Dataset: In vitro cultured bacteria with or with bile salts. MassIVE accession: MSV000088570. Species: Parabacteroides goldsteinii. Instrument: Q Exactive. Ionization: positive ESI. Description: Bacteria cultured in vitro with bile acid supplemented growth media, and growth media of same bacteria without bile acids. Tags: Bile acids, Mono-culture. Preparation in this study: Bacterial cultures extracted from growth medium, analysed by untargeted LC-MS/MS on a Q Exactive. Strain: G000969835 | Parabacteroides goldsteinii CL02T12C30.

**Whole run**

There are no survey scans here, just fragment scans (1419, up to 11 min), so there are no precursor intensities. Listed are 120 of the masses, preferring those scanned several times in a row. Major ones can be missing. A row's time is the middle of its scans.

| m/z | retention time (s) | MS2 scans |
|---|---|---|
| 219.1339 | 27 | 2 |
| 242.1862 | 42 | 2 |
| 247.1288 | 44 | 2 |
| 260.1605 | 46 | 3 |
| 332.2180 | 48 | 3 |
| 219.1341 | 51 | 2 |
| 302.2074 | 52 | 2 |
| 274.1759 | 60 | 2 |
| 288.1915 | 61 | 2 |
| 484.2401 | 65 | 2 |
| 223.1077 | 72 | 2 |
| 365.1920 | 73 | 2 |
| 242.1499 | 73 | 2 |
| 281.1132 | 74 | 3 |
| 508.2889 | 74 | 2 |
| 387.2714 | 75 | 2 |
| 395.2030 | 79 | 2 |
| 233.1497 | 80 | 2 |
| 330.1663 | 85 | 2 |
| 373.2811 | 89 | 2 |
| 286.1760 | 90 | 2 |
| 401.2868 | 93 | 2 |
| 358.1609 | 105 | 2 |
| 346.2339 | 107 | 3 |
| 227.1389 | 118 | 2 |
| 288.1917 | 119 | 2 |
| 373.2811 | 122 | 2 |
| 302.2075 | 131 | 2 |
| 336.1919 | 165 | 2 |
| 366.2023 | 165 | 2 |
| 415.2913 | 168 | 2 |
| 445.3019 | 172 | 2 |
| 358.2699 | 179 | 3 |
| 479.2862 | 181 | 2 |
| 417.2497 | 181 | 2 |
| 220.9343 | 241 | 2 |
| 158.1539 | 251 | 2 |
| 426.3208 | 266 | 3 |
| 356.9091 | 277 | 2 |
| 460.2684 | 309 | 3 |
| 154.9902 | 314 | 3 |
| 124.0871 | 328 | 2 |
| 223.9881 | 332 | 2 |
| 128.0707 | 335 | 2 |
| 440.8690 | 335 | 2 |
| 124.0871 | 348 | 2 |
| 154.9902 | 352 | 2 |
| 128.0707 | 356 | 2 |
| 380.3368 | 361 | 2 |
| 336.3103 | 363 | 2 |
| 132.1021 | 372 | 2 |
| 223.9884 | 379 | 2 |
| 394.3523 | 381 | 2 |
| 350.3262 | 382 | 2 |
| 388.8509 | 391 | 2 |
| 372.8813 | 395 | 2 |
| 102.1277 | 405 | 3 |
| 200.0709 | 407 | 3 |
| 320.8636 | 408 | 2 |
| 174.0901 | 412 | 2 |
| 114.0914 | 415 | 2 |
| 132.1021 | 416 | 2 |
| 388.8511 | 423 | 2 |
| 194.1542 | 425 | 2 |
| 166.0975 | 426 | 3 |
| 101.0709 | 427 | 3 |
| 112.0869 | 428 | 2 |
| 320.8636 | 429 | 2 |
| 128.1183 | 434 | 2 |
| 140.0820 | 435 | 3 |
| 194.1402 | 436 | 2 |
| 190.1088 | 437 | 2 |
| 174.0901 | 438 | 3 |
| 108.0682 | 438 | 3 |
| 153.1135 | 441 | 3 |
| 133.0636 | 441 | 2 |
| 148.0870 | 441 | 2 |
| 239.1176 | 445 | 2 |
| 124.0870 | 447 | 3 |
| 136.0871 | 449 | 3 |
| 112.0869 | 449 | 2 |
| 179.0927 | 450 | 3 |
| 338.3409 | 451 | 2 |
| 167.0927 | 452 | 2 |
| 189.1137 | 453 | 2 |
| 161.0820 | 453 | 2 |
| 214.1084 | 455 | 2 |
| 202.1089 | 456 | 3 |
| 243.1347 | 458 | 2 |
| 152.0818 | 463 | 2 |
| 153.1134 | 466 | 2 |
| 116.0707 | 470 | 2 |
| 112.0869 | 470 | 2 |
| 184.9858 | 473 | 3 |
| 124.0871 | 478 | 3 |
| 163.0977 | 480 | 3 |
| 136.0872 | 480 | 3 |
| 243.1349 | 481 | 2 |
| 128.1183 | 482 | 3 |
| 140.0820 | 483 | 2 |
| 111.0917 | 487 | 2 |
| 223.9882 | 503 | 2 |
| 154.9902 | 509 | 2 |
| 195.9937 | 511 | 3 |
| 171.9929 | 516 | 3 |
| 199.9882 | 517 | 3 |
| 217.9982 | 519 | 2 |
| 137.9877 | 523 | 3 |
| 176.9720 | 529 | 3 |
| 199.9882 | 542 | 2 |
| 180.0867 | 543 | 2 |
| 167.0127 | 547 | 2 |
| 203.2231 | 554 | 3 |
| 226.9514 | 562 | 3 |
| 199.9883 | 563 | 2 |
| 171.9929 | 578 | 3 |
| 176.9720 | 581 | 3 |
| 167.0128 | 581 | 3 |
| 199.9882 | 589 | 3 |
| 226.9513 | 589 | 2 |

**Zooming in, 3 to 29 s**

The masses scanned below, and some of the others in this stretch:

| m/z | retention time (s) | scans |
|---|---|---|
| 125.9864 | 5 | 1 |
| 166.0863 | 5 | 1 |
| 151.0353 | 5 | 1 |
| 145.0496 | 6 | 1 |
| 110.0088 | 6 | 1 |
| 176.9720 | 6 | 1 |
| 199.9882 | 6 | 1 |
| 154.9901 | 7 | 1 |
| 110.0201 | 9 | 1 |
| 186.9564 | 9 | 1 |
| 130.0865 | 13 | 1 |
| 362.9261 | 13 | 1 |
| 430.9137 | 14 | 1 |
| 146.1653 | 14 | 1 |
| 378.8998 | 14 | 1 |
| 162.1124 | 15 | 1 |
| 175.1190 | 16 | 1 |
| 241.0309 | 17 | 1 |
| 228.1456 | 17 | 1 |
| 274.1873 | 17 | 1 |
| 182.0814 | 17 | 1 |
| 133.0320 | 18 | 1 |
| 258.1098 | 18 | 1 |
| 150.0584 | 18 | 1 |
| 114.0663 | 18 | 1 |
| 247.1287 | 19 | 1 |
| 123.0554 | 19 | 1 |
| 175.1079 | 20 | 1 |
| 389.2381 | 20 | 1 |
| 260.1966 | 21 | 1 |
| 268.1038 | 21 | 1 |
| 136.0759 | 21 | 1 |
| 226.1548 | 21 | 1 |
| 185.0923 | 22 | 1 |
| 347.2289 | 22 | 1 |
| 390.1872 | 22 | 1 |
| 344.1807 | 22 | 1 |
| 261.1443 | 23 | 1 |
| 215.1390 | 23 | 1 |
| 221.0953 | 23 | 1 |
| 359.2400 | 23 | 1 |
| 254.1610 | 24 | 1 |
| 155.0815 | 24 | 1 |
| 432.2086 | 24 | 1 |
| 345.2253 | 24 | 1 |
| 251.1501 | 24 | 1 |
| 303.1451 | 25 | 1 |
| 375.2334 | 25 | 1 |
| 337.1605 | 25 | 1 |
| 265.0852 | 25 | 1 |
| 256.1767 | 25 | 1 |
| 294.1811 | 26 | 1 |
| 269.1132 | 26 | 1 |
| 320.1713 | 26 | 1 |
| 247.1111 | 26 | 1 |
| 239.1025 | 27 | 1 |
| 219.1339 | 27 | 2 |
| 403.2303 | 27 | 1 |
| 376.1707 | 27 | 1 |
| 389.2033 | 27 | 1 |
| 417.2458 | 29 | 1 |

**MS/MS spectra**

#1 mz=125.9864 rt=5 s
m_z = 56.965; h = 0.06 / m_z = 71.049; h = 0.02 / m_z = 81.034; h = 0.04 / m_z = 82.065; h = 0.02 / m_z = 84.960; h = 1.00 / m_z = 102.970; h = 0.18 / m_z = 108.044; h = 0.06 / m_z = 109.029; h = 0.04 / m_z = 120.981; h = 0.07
Likely calcium adduct ion: CaC3H4NO2+. Confidence 0.65.

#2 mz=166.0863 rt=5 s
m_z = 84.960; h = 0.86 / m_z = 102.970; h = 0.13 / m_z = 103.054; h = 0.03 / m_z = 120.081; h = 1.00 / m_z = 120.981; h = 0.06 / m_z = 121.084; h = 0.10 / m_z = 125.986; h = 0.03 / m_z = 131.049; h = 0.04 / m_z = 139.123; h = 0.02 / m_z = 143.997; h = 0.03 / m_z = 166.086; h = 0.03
[M+H]+ of C9H11NO2; best candidate, uncertain: Phenylalanine, NC(Cc1ccccc1)C(=O)O. Confidence 0.50.
Candidates for C9H11NO2 [M+H]+, with the chance of each: Phenylalanine, NC(Cc1ccccc1)C(=O)O 50%; not listed 50%
Peak assignments: m/z 120.081 C8H10N+ loss of CH2O2; m/z 166.086 precursor

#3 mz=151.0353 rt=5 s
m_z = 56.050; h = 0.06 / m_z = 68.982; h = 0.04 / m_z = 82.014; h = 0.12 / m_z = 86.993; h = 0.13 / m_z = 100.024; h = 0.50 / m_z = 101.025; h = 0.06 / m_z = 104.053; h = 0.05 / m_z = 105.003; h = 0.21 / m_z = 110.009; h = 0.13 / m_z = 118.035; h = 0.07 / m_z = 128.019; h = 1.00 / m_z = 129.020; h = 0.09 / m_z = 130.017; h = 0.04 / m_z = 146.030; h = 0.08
Likely magnesium adduct ion: MgC5H7N2O2+. Confidence 0.79.

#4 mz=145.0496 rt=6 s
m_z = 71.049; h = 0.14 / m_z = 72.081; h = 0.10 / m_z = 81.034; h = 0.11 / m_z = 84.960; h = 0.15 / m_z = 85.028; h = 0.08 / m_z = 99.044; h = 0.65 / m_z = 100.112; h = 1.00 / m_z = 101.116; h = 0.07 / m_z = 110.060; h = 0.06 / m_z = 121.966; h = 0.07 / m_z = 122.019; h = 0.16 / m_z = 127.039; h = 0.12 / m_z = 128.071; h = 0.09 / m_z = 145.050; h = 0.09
Composition C6H9O4+; not identified further. Much of the strong signal is not assigned to this ion.

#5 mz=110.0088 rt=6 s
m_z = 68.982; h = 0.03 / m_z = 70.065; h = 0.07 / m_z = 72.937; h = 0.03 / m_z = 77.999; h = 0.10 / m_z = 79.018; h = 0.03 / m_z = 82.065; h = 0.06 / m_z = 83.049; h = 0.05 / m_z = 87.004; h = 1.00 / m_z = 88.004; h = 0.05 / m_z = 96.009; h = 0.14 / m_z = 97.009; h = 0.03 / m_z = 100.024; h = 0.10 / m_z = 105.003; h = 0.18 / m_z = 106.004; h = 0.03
Likely magnesium adduct ion: MgC3H4NO2+. Confidence 0.94.

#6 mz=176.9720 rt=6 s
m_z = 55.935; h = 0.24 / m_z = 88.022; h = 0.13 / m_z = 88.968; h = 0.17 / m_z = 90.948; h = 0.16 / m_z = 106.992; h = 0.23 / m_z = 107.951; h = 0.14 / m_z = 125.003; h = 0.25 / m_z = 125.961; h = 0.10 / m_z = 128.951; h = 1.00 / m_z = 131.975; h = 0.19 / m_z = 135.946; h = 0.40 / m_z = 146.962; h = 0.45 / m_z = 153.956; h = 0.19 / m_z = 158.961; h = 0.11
Likely inorganic or metal-containing ion. Confidence 0.80.

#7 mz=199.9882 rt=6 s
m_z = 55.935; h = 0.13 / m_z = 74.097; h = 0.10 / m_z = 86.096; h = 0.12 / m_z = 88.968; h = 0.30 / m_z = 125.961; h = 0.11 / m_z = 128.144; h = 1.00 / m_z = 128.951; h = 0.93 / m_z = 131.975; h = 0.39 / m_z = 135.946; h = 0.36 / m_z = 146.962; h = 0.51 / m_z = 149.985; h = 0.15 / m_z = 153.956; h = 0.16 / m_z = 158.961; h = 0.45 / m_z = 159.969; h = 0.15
Likely inorganic or metal-containing ion. Confidence 0.80.

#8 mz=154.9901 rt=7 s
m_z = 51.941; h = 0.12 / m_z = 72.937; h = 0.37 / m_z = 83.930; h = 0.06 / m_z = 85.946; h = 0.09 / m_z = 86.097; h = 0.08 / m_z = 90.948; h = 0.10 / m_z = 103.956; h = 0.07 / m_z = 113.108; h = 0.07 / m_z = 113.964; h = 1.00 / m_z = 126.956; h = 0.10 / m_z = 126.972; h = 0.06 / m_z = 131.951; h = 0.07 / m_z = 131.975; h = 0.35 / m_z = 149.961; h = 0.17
Likely inorganic or metal-containing ion. Confidence 0.80.

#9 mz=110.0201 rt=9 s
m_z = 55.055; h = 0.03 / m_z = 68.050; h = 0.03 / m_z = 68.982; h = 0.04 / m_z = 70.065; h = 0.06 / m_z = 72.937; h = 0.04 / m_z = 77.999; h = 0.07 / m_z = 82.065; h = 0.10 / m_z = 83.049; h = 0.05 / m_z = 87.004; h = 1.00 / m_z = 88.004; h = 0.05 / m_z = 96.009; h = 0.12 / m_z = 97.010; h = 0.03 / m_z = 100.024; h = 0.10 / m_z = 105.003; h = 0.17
Likely inorganic or metal-containing ion. Confidence 0.91.

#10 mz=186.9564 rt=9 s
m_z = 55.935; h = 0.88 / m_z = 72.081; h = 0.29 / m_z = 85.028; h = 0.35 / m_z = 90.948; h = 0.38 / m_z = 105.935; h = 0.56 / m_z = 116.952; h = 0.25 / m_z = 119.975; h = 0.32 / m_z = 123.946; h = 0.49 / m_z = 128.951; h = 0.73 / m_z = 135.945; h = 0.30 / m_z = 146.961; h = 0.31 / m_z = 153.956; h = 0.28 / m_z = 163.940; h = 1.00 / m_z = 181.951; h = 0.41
Likely inorganic or metal-containing ion. Confidence 0.80.

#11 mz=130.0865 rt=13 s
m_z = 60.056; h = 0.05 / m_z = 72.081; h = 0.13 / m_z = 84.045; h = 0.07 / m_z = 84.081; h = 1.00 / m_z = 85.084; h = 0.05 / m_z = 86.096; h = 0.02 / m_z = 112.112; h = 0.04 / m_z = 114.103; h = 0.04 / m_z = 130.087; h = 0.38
[M+H]+ of C6H11NO2; best candidate, uncertain: Pipecolic acid, O=C(O)C1CCCCN1. Confidence 0.63. Likely class: Carboxylic acids and derivatives.
Candidates for C6H11NO2 [M+H]+, with the chance of each: Pipecolic acid, O=C(O)C1CCCCN1 63%; not listed 37%
Peak assignments: m/z 72.081 C4H10N+ loss of C2H2O2; m/z 84.045 C4H6NO+ loss of C2H6O; m/z 84.081 C5H10N+ loss of CH2O2; m/z 130.087 precursor

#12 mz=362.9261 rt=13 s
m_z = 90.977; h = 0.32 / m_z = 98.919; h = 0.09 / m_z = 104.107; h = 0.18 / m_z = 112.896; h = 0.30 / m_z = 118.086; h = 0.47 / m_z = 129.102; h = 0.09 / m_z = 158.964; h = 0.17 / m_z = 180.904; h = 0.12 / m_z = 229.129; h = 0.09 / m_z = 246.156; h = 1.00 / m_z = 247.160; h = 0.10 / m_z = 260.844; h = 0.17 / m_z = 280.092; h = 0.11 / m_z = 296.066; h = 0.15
Likely salt cluster ion. A better scan would help confirm this. Confidence 0.92.

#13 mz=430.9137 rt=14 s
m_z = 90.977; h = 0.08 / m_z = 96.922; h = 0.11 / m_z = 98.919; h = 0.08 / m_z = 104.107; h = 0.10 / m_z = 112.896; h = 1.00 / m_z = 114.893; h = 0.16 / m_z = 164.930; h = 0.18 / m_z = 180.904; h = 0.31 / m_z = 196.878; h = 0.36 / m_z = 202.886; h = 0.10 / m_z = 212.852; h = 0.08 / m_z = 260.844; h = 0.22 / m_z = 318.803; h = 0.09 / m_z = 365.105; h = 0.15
Likely salt cluster ion. Confidence 0.80.

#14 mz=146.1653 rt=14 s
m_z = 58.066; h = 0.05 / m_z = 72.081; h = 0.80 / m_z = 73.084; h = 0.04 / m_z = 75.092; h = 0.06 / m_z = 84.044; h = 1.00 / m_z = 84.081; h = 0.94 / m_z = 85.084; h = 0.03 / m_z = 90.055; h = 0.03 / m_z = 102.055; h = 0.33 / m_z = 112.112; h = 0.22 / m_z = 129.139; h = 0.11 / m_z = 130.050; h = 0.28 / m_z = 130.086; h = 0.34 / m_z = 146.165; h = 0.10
Composition C7H20N3+; not identified further. Much of the strong signal is not assigned to this ion.

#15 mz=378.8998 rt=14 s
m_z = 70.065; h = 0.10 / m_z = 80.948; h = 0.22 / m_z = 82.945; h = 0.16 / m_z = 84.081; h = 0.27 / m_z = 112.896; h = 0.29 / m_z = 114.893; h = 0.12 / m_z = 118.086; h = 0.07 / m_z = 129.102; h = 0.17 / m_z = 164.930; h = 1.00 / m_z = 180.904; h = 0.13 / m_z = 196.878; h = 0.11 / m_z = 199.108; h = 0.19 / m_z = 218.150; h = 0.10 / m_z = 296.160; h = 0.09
Fragments with one fitting formula: 129.102 C6H13N2O+, 118.086 C5H12NO2+, 84.081 C5H10N+, 70.065 C4H8N+. Possible markers: 84.081 (lysine or pipecolate immonium). No formula scored well. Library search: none.

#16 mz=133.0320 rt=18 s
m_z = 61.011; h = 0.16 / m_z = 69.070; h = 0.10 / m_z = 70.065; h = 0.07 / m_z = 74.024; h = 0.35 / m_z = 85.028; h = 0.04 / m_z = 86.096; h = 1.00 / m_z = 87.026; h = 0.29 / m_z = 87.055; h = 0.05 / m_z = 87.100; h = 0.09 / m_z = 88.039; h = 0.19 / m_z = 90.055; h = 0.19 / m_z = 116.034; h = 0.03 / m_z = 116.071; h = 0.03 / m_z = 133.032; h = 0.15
Precursor loses CH2O2 to 87.026. Fragments with one fitting formula: 69.070 C5H9+. No formula scored well. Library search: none.

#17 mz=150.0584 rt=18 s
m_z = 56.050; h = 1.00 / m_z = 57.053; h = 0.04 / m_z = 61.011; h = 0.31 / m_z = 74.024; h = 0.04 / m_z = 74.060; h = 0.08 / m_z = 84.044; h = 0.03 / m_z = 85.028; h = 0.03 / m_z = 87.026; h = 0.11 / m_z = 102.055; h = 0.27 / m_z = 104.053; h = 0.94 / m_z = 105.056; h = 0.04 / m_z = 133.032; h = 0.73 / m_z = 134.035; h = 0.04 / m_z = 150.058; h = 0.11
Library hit: Methionine; C5H11NO2S; [M+H]+; CSCCC(N)C(=O)O.
Peak assignments: m/z 56.050 C3H6N+ loss of C2H6O2S; m/z 61.011 C2H5S+ loss of C3H7NO2; m/z 74.024 C2H4NO2+ loss of C3H8S; m/z 74.060 C3H8NO+ loss of C2H4OS; m/z 84.044 C4H6NO+; m/z 85.028 C4H5O2+; m/z 87.026 C4H7S+ loss of CH5NO2; m/z 102.055 C4H8NO2+ loss of CH4S; m/z 104.053 C4H10NS+ loss of CH2O2; m/z 133.032 C5H9O2S+ loss of NH3; m/z 150.058 precursor

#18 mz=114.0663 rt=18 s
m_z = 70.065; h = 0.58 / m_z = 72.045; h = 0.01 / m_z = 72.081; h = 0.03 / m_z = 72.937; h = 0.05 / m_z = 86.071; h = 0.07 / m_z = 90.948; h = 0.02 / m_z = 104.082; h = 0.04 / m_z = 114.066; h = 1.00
Composition C4H8N3O+; not identified further.

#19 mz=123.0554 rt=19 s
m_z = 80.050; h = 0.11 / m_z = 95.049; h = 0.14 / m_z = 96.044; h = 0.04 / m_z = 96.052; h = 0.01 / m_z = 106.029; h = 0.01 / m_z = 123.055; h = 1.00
C6H6N2O, seen as [M+H]+; assigned to Nicotinamide, NC(=O)c1cccnc1. Confidence 0.93. Likely class: Pyridines and derivatives.
Candidates for C6H6N2O [M+H]+, with the chance of each: Nicotinamide, NC(=O)c1cccnc1 93%; not listed 7%
Peak assignments: m/z 80.050 C5H6N+ loss of HNCO; m/z 96.044 C5H6NO+ loss of HCN; m/z 106.029 C6H4NO+ loss of NH3; m/z 123.055 precursor

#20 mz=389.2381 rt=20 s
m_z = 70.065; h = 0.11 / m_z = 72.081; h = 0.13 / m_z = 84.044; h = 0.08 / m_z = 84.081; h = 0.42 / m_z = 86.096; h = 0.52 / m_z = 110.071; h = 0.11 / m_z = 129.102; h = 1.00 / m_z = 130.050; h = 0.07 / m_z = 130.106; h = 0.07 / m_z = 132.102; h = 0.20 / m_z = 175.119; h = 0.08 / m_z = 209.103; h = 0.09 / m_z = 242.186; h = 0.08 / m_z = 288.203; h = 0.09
Tentatively Lys-Ile-Glu, CCC(C)C(NC(=O)C(N)CCCCN)C(=O)NC(CCC(=O)O)C(=O)O or a related isomer (C17H32N4O6, [M+H]+). Confidence 0.50. Likely class: Polypeptides.
Candidates for C17H32N4O6 [M+H]+, with the chance of each: Lys-Ile-Glu, CCC(C)C(NC(=O)C(N)CCCCN)C(=O)NC(CCC(=O)O)C(=O)O 29%; Lys-Leu-Glu, CC(C)CC(NC(=O)C(N)CCCCN)C(=O)NC(CCC(=O)O)C(=O)O 9%; not listed 62%
Peak assignments: m/z 70.065 C4H8N+; m/z 72.081 C4H10N+; m/z 84.044 C4H6NO+; m/z 84.081 C5H10N+; m/z 86.096 C5H12N+; m/z 110.071 C5H8N3+; m/z 129.102 C6H13N2O+; m/z 130.050 C5H8NO3+; m/z 132.102 C6H14NO2+; m/z 175.119 C6H15N4O2+; m/z 209.103 C9H13N4O2+; m/z 242.186 C12H24N3O2+

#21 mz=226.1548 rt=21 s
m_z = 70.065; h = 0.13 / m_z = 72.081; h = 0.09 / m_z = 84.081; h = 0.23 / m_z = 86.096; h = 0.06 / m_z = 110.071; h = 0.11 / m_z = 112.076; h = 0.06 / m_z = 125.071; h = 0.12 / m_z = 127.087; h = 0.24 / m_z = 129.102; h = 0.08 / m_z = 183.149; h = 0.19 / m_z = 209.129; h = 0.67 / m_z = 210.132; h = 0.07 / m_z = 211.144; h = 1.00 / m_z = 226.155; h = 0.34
Composition C11H20N3O2+; not identified further. Confidence 0.93.
Candidates for C11H19N3O2 [M+H]+, with the chance of each: NCCCCC1NC(=O)C2CCCN2C1=O 17%; not listed 83%
Peak assignments: m/z 70.065 C4H8N+; m/z 72.081 C4H10N+; m/z 84.081 C5H10N+; m/z 86.096 C5H12N+; m/z 110.071 C5H8N3+; m/z 112.076 C6H10NO+; m/z 125.071 C6H9N2O+; m/z 127.087 C6H11N2O+ loss of C5H9NO; m/z 129.102 C6H13N2O+ loss of C5H7NO; m/z 183.149 C10H19N2O+ loss of HNCO; m/z 209.129 C11H17N2O2+ loss of NH3; m/z 226.155 precursor

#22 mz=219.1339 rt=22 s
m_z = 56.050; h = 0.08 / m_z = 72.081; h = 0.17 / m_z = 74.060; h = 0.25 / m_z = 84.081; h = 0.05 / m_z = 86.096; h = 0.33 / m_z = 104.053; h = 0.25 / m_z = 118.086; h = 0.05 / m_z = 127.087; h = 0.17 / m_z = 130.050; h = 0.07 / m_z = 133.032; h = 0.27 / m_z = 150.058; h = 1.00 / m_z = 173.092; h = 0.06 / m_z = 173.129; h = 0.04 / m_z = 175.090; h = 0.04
Likely formula C9H18N2O4 ([M+H]+, ion C9H19N2O4+). Much of the strong signal is not assigned to this ion.

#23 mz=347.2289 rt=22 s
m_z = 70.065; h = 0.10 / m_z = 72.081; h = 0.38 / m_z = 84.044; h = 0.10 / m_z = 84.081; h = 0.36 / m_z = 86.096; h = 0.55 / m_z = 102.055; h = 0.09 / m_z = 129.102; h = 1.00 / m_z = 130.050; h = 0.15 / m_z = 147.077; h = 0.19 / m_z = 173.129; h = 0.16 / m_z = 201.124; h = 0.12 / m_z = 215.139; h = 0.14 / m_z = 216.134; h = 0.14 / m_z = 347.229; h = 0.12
Tentatively Lys-Ile-Ser, CCC(C)C(NC(=O)C(N)CCCCN)C(=O)NC(CO)C(=O)O or a related isomer (C15H30N4O5, [M+H]+). Confidence 0.51. Likely class: Polypeptides.
Peak assignments: m/z 70.065 C4H8N+; m/z 72.081 C4H10N+; m/z 84.044 C4H6NO+; m/z 84.081 C5H10N+; m/z 86.096 C5H12N+; m/z 102.055 C4H8NO2+; m/z 129.102 C6H13N2O+; m/z 130.050 C5H8NO3+; m/z 147.077 C5H11N2O3+; m/z 173.129 C8H17N2O2+; m/z 201.124 C9H17N2O3+; m/z 215.139 C10H19N2O3+; m/z 216.134 C9H18N3O3+; m/z 347.229 precursor

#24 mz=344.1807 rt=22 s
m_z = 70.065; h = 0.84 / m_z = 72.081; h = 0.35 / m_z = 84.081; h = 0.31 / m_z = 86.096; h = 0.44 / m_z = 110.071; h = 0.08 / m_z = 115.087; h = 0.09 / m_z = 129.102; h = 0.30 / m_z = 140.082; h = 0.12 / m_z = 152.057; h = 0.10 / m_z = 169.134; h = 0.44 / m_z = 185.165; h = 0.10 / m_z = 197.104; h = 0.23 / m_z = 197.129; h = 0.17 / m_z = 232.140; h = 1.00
Composition C15H26N3O6+; not identified further. Confidence 0.98.
Peak assignments: m/z 70.065 C4H8N+; m/z 72.081 C4H10N+; m/z 84.081 C5H10N+; m/z 86.096 C5H12N+; m/z 110.071 C5H8N3+; m/z 115.087 C5H11N2O+; m/z 129.102 C6H13N2O+; m/z 140.082 C6H10N3O+; m/z 169.134 C9H17N2O+; m/z 185.165 C10H21N2O+; m/z 197.129 C10H17N2O2+

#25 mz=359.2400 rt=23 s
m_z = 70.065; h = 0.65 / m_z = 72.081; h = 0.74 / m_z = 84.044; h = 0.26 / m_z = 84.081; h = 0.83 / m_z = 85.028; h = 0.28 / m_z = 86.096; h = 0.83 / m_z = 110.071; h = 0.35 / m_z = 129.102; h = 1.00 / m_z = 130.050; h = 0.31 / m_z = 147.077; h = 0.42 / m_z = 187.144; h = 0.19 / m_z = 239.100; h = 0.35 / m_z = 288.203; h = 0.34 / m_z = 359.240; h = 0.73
Tentative formulas, best first: C15H31N6O4+, score 0.65. Top candidate: [M+H]+ of C15H30N6O4. Assuming C15H31N6O4+: assigned product ions: 288.203 C12H26N5O3+, 187.144 C9H19N2O2+, 147.077 C5H11N2O3+, 130.050 C5H8NO3+, 129.102 C6H13N2O+, 110.071 C5H8N3+, 86.096 C5H12N+, 85.028 C4H5O2+, 84.081 C5H10N+, 84.044 C4H6NO+, 72.081 C4H10N+, 70.065 C4H8N+. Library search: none. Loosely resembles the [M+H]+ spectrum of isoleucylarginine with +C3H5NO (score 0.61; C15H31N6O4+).

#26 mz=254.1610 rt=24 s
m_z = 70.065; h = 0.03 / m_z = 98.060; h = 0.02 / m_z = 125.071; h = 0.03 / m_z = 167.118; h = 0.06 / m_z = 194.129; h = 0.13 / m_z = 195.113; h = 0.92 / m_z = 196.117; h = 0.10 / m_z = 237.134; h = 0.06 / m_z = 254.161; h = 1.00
Tentatively Verpacamide A, NC(N)=NCCCC1NC(=O)C2CCCN2C1=O or a related isomer (C11H19N5O2, [M+H]+). Confidence 0.60. Likely class: Carboxylic acids and derivatives.
Peak assignments: m/z 167.118 C9H15N2O+ loss of C2H5N3O; m/z 194.129 C10H16N3O+ loss of CH4N2O; m/z 195.113 C10H15N2O2+ loss of CH5N3; m/z 237.134 C11H17N4O2+ loss of NH3; m/z 254.161 precursor

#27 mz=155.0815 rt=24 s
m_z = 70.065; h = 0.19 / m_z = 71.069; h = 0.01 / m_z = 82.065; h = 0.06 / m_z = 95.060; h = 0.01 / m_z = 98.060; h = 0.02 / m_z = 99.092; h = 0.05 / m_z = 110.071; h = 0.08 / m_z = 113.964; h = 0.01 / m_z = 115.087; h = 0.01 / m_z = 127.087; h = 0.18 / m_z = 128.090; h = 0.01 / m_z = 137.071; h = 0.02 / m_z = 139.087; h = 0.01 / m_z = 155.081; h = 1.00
[M+H]+ of C7H10N2O2; probably Cyclo-prolylglycine, O=C1NCC(=O)N2CCCC12 or a near isomer. Confidence 0.86. Likely class: Carboxylic acids and derivatives.
Peak assignments: m/z 70.065 C4H8N+ loss of C3H3NO2; m/z 82.065 C5H8N+ loss of C2H3NO2; m/z 98.060 C5H8NO+ loss of C2H3NO; m/z 99.092 C5H11N2+ loss of C2O2; m/z 127.087 C6H11N2O+ loss of CO; m/z 137.071 C7H9N2O+ loss of H2O; m/z 155.081 precursor

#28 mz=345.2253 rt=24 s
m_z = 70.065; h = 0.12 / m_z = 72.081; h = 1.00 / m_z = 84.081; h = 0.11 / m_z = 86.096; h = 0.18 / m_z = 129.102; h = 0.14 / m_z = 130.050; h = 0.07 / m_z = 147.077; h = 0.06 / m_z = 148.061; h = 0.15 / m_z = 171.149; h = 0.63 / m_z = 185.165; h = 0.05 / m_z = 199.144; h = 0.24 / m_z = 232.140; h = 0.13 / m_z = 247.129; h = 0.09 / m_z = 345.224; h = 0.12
Likely formula C14H28N6O4 ([M+H]+, ion C14H29N6O4+). A better scan would help confirm this. Confidence 0.88.
Peak assignments: m/z 70.065 C4H8N+; m/z 72.081 C4H10N+; m/z 84.081 C5H10N+; m/z 86.096 C5H12N+; m/z 129.102 C6H13N2O+; m/z 130.050 C5H8NO3+; m/z 147.077 C5H11N2O3+; m/z 148.061 C5H10NO4+; m/z 171.149 C9H19N2O+; m/z 185.165 C10H21N2O+; m/z 199.144 C10H19N2O2+; m/z 232.140 C8H18N5O3+; m/z 345.224 precursor

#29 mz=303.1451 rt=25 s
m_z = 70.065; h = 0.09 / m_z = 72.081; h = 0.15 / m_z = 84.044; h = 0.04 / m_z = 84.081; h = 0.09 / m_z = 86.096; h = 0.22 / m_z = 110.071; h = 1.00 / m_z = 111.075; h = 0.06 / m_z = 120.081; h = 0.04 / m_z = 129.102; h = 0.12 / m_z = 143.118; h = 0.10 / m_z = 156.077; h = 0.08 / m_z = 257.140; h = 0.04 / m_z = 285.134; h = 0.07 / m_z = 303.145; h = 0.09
Tentatively Histidinyl-Phenylalanine, NC(Cc1cnc[nH]1)C(=O)NC(Cc1ccccc1)C(=O)O or a related isomer (C15H18N4O3, [M+H]+). Confidence 0.52. Likely class: Carboxylic acids and derivatives.
Candidates for C15H18N4O3 [M+H]+, with the chance of each: Histidinyl-Phenylalanine, NC(Cc1cnc[nH]1)C(=O)NC(Cc1ccccc1)C(=O)O 34%; Phe-his, NC(Cc1ccccc1)C(=O)NC(Cc1cnc[nH]1)C(=O)O 5%; not listed 61%
Peak assignments: m/z 70.065 C4H8N+; m/z 72.081 C4H10N+; m/z 84.081 C5H10N+; m/z 86.096 C5H12N+; m/z 110.071 C5H8N3+; m/z 120.081 C8H10N+; m/z 129.102 C6H13N2O+; m/z 143.118 C7H15N2O+; m/z 156.077 C6H10N3O2+; m/z 257.140 C14H17N4O+ loss of CH2O2; m/z 285.134 C15H17N4O2+ loss of H2O; m/z 303.145 precursor

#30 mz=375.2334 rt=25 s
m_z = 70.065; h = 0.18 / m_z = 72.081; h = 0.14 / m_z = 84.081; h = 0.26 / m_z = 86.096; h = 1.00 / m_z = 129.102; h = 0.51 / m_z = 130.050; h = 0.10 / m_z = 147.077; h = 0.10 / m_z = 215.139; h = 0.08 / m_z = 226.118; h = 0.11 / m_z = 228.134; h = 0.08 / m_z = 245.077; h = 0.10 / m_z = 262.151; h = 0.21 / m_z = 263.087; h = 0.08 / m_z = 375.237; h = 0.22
Fragments with one fitting formula: 147.077 C5H11N2O3+, 130.050 C5H8NO3+, 129.102 C6H13N2O+, 86.096 C5H12N+, 84.081 C5H10N+, 72.081 C4H10N+, 70.065 C4H8N+. Possible markers: 86.096 (leucine or isoleucine immonium), 84.081 (lysine or pipecolate immonium), 70.065 (proline immonium). No formula scored well. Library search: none. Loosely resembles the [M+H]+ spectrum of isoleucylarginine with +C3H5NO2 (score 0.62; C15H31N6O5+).

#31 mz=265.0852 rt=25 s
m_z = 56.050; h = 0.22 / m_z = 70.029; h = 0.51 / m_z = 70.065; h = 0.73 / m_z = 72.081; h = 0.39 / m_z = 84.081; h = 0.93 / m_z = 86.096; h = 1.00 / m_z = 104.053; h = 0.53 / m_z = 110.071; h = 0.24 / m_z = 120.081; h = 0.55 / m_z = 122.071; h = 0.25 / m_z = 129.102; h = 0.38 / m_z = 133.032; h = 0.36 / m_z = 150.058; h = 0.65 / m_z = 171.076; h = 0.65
Tentatively CSCCC(NC(=O)CC(N)C(=O)O)C(=O)O or a related isomer (C9H16N2O5S, [M+H]+). Confidence 0.51.
Candidates for C9H16N2O5S [M+H]+, with the chance of each: CSCCC(NC(=O)CC(N)C(=O)O)C(=O)O 38%; Asp-Met, CSCCC(NC(=O)C(N)CC(=O)O)C(=O)O 13%; Methionyl-Aspartate, CSCCC(N)C(=O)NC(CC(=O)O)C(=O)O 6%; not listed 43%
Peak assignments: m/z 56.050 C3H6N+; m/z 70.029 C3H4NO+; m/z 70.065 C4H8N+; m/z 72.081 C4H10N+; m/z 84.081 C5H10N+; m/z 86.096 C5H12N+; m/z 104.053 C4H10NS+; m/z 120.081 C8H10N+; m/z 129.102 C6H13N2O+; m/z 133.032 C5H9O2S+; m/z 150.058 C5H12NO2S+; m/z 171.076 C7H11N2O3+ loss of C2H6O2S

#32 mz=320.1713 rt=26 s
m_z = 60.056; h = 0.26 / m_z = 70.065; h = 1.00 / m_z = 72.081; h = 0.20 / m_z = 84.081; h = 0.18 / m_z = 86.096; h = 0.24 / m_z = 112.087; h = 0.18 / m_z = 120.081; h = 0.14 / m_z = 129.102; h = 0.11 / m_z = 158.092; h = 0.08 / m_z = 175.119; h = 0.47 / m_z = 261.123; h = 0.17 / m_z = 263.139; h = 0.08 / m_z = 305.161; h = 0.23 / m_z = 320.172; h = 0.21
Tentatively N=C(N)NCCCC1NC(=O)C(Cc2ccc(O)cc2)NC1=O or a related isomer (C15H21N5O3, [M+H]+). A better scan would help confirm this. Confidence 0.58.
Peak assignments: m/z 70.065 C4H8N+; m/z 72.081 C4H10N+; m/z 84.081 C5H10N+; m/z 86.096 C5H12N+; m/z 112.087 C5H10N3+; m/z 120.081 C8H10N+; m/z 129.102 C6H13N2O+; m/z 158.092 C6H12N3O2+; m/z 175.119 C6H15N4O2+; m/z 261.123 C14H17N2O3+ loss of CH5N3; m/z 263.139 C14H19N2O3+ loss of CH3N3; m/z 320.172 precursor

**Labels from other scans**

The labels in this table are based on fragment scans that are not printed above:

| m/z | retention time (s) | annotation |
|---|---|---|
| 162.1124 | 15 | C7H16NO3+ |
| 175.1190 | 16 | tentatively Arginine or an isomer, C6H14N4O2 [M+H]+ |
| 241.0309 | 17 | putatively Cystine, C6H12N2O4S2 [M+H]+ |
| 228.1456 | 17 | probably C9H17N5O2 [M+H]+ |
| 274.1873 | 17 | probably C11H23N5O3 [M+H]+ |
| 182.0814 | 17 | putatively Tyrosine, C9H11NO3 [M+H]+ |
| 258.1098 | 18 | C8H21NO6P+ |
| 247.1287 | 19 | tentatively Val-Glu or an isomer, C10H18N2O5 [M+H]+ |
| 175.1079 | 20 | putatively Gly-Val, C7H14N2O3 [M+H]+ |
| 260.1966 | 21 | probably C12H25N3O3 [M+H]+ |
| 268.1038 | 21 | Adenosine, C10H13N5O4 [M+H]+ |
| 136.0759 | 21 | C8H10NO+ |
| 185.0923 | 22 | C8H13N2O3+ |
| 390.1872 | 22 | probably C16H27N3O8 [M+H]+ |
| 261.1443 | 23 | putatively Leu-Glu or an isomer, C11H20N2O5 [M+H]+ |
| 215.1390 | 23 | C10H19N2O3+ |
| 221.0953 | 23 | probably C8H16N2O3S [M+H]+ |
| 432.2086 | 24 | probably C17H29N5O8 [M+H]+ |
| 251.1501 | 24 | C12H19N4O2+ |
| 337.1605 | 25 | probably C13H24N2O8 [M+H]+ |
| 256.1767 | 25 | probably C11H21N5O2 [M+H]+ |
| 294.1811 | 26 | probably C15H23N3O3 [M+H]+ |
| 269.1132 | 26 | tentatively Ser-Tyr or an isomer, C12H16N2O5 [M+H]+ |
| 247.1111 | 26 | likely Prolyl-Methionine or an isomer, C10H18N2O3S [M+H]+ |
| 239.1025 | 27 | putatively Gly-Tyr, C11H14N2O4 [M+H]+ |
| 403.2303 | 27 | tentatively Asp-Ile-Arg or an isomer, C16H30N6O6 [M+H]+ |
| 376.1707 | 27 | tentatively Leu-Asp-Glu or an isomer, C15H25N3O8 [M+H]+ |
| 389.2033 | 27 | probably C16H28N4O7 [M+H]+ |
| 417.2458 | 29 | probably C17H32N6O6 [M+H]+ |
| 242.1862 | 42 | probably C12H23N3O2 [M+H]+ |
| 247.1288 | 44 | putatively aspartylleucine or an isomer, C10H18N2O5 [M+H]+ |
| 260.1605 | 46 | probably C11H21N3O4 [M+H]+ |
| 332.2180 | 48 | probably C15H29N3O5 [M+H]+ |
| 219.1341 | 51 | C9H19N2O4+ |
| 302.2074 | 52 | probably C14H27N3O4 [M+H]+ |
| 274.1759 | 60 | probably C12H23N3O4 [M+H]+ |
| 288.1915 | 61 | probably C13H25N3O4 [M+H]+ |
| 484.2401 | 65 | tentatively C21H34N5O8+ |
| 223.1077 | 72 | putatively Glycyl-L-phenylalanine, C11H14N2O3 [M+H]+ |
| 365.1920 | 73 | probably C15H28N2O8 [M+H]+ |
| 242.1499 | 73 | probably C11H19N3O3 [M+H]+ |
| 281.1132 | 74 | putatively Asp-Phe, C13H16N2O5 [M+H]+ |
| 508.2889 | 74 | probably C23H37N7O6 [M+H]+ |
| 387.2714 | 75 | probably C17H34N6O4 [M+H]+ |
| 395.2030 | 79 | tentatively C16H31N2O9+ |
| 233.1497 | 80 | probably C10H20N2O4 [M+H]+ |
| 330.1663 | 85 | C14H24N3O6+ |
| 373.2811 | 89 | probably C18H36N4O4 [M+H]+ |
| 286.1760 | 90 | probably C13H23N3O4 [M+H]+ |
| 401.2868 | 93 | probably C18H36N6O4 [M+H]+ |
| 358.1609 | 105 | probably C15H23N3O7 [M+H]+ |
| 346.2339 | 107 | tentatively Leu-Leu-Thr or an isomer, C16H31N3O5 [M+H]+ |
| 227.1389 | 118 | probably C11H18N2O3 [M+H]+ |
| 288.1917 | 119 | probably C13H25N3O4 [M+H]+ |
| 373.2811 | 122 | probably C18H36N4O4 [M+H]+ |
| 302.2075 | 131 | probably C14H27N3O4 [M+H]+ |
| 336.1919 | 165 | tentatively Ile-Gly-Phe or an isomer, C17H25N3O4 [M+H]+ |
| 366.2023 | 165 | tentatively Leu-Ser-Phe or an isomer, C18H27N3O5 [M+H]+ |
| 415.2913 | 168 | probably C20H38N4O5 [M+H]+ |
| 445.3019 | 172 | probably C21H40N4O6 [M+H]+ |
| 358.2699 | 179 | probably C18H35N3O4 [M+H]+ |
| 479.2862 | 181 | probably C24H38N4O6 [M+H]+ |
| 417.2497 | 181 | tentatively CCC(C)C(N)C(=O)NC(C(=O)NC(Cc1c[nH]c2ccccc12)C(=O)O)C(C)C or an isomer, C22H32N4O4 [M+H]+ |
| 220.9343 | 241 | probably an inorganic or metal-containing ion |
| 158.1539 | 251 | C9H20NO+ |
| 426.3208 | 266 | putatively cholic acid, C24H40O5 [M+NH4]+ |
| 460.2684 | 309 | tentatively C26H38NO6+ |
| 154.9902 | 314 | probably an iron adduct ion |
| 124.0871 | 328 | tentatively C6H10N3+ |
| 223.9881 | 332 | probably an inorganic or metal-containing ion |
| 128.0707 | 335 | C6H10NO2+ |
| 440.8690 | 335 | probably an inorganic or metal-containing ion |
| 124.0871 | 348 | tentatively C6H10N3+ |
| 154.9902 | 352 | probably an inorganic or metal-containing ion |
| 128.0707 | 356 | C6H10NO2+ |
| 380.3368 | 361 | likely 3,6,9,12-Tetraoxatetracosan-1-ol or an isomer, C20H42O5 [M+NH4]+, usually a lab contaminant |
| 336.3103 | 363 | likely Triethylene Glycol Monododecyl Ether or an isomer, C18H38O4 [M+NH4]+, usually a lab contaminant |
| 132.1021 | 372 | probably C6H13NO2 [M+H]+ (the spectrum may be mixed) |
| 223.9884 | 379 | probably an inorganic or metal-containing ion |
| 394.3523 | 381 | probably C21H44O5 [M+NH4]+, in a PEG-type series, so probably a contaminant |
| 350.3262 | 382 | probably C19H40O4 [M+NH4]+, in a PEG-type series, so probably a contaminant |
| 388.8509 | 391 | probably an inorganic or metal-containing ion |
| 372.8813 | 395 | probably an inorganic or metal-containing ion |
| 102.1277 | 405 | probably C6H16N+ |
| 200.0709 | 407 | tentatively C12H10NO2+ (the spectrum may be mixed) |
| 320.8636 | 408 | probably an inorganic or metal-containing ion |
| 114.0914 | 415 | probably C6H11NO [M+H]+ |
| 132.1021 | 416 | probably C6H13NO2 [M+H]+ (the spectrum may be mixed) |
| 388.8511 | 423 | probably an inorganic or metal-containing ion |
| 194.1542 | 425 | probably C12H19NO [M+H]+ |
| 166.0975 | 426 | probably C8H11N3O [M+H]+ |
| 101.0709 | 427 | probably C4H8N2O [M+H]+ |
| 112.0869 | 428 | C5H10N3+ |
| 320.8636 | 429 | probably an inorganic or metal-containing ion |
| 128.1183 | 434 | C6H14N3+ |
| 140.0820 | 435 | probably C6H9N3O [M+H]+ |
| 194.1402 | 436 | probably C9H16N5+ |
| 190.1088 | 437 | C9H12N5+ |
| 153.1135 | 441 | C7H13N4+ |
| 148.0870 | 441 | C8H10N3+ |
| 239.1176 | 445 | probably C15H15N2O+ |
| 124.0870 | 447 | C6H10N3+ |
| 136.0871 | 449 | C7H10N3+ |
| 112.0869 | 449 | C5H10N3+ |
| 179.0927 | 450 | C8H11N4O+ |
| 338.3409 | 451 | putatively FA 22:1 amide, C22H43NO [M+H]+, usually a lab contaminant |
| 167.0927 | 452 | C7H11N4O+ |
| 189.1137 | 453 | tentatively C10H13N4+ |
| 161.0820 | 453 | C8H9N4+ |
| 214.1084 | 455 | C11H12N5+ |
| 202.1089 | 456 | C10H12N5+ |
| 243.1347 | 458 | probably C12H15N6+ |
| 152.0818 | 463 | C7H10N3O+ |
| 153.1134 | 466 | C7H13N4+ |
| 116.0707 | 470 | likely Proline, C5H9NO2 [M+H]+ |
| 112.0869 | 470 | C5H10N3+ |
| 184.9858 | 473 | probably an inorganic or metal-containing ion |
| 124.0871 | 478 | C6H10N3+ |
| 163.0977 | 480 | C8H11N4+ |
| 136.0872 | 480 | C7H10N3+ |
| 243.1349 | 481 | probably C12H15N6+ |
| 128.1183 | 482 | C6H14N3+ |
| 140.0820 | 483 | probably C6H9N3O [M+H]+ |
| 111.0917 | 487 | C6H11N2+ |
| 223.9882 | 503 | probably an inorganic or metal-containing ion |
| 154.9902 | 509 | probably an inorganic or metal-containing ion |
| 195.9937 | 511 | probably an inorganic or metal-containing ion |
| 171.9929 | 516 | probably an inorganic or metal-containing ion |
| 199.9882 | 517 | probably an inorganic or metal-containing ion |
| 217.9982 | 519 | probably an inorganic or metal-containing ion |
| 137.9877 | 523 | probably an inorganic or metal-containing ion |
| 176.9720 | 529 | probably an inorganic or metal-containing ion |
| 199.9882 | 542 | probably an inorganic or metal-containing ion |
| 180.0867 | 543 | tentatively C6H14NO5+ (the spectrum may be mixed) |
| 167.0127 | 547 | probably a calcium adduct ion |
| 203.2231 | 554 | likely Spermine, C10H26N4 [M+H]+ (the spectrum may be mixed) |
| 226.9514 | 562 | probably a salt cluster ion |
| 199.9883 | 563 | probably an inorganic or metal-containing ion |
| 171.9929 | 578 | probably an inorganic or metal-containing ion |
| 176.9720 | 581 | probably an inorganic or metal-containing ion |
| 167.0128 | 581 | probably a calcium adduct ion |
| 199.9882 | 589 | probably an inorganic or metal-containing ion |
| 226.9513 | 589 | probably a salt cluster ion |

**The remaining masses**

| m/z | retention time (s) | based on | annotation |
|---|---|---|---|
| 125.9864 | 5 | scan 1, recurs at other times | probably a calcium adduct ion (perhaps background, or a peak's tail) |
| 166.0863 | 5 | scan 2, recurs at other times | tentatively Phenylalanine, C9H11NO2 [M+H]+ (perhaps background, or a peak's tail) |
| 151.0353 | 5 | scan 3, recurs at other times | probably a magnesium adduct ion (perhaps background, or a peak's tail) |
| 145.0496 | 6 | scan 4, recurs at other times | probably C6H9O4+ (the spectrum may be mixed) (perhaps background, or a peak's tail) |
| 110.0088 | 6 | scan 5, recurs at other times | probably a magnesium adduct ion (perhaps background, or a peak's tail) |
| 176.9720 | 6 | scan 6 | probably an inorganic or metal-containing ion |
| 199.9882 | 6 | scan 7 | probably an inorganic or metal-containing ion |
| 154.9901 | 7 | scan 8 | probably an inorganic or metal-containing ion |
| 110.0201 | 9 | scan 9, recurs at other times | probably an inorganic or metal-containing ion (perhaps background, or a peak's tail) |
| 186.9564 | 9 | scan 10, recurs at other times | probably an inorganic or metal-containing ion (perhaps background, or a peak's tail) |
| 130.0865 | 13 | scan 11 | tentatively Pipecolic acid, C6H11NO2 [M+H]+ |
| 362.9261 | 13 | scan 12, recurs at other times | probably a salt cluster ion (perhaps background, or a peak's tail) |
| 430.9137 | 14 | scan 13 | probably a salt cluster ion |
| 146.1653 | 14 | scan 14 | probably C7H20N3+ (the spectrum may be mixed) |
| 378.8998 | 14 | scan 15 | not assigned |
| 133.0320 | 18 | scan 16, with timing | probably [M+H-NH3]+ of the molecule that gives 150.0584 (putatively Methionine) |
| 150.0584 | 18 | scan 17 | putatively Methionine, C5H11NO2S [M+H]+ |
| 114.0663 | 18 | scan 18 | probably C4H8N3O+ |
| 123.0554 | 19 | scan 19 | Nicotinamide, C6H6N2O [M+H]+ |
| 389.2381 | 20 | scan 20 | tentatively Lys-Ile-Glu or an isomer, C17H32N4O6 [M+H]+ |
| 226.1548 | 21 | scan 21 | C11H20N3O2+ |
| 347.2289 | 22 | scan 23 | tentatively Lys-Ile-Ser or an isomer, C15H30N4O5 [M+H]+ |
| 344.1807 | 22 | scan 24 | C15H26N3O6+ |
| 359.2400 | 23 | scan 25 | not assigned |
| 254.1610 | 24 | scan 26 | tentatively Verpacamide A or an isomer, C11H19N5O2 [M+H]+ |
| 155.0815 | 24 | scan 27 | likely Cyclo-prolylglycine or an isomer, C7H10N2O2 [M+H]+ |
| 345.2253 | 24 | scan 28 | probably C14H28N6O4 [M+H]+ |
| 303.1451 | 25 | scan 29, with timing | tentatively Histidinyl-Phenylalanine or an isomer, C15H18N4O3 [M+H]+, though it may just be [M+H-NH3]+ of the molecule that gives 320.1713 (tentatively N=C(N)NCCCC1NC(=O)C(Cc2ccc(O)cc2)NC1=O or an isomer) |
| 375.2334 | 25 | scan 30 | not assigned |
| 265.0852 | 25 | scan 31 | tentatively CSCCC(NC(=O)CC(N)C(=O)O)C(=O)O or an isomer, C9H16N2O5S [M+H]+ |
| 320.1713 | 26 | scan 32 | tentatively N=C(N)NCCCC1NC(=O)C(Cc2ccc(O)cc2)NC1=O or an isomer, C15H21N5O3 [M+H]+ |
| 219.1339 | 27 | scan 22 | probably C9H18N2O4 [M+H]+ (the spectrum may be mixed) |
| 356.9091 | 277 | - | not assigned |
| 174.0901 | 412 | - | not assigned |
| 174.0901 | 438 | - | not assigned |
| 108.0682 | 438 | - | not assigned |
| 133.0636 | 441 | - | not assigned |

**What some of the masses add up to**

- At 18 s, 2 masses probably come from one molecule, putatively Methionine (C5H11NO2S): 150.0584 [M+H]+ and 133.0320 [M+H-NH3]+.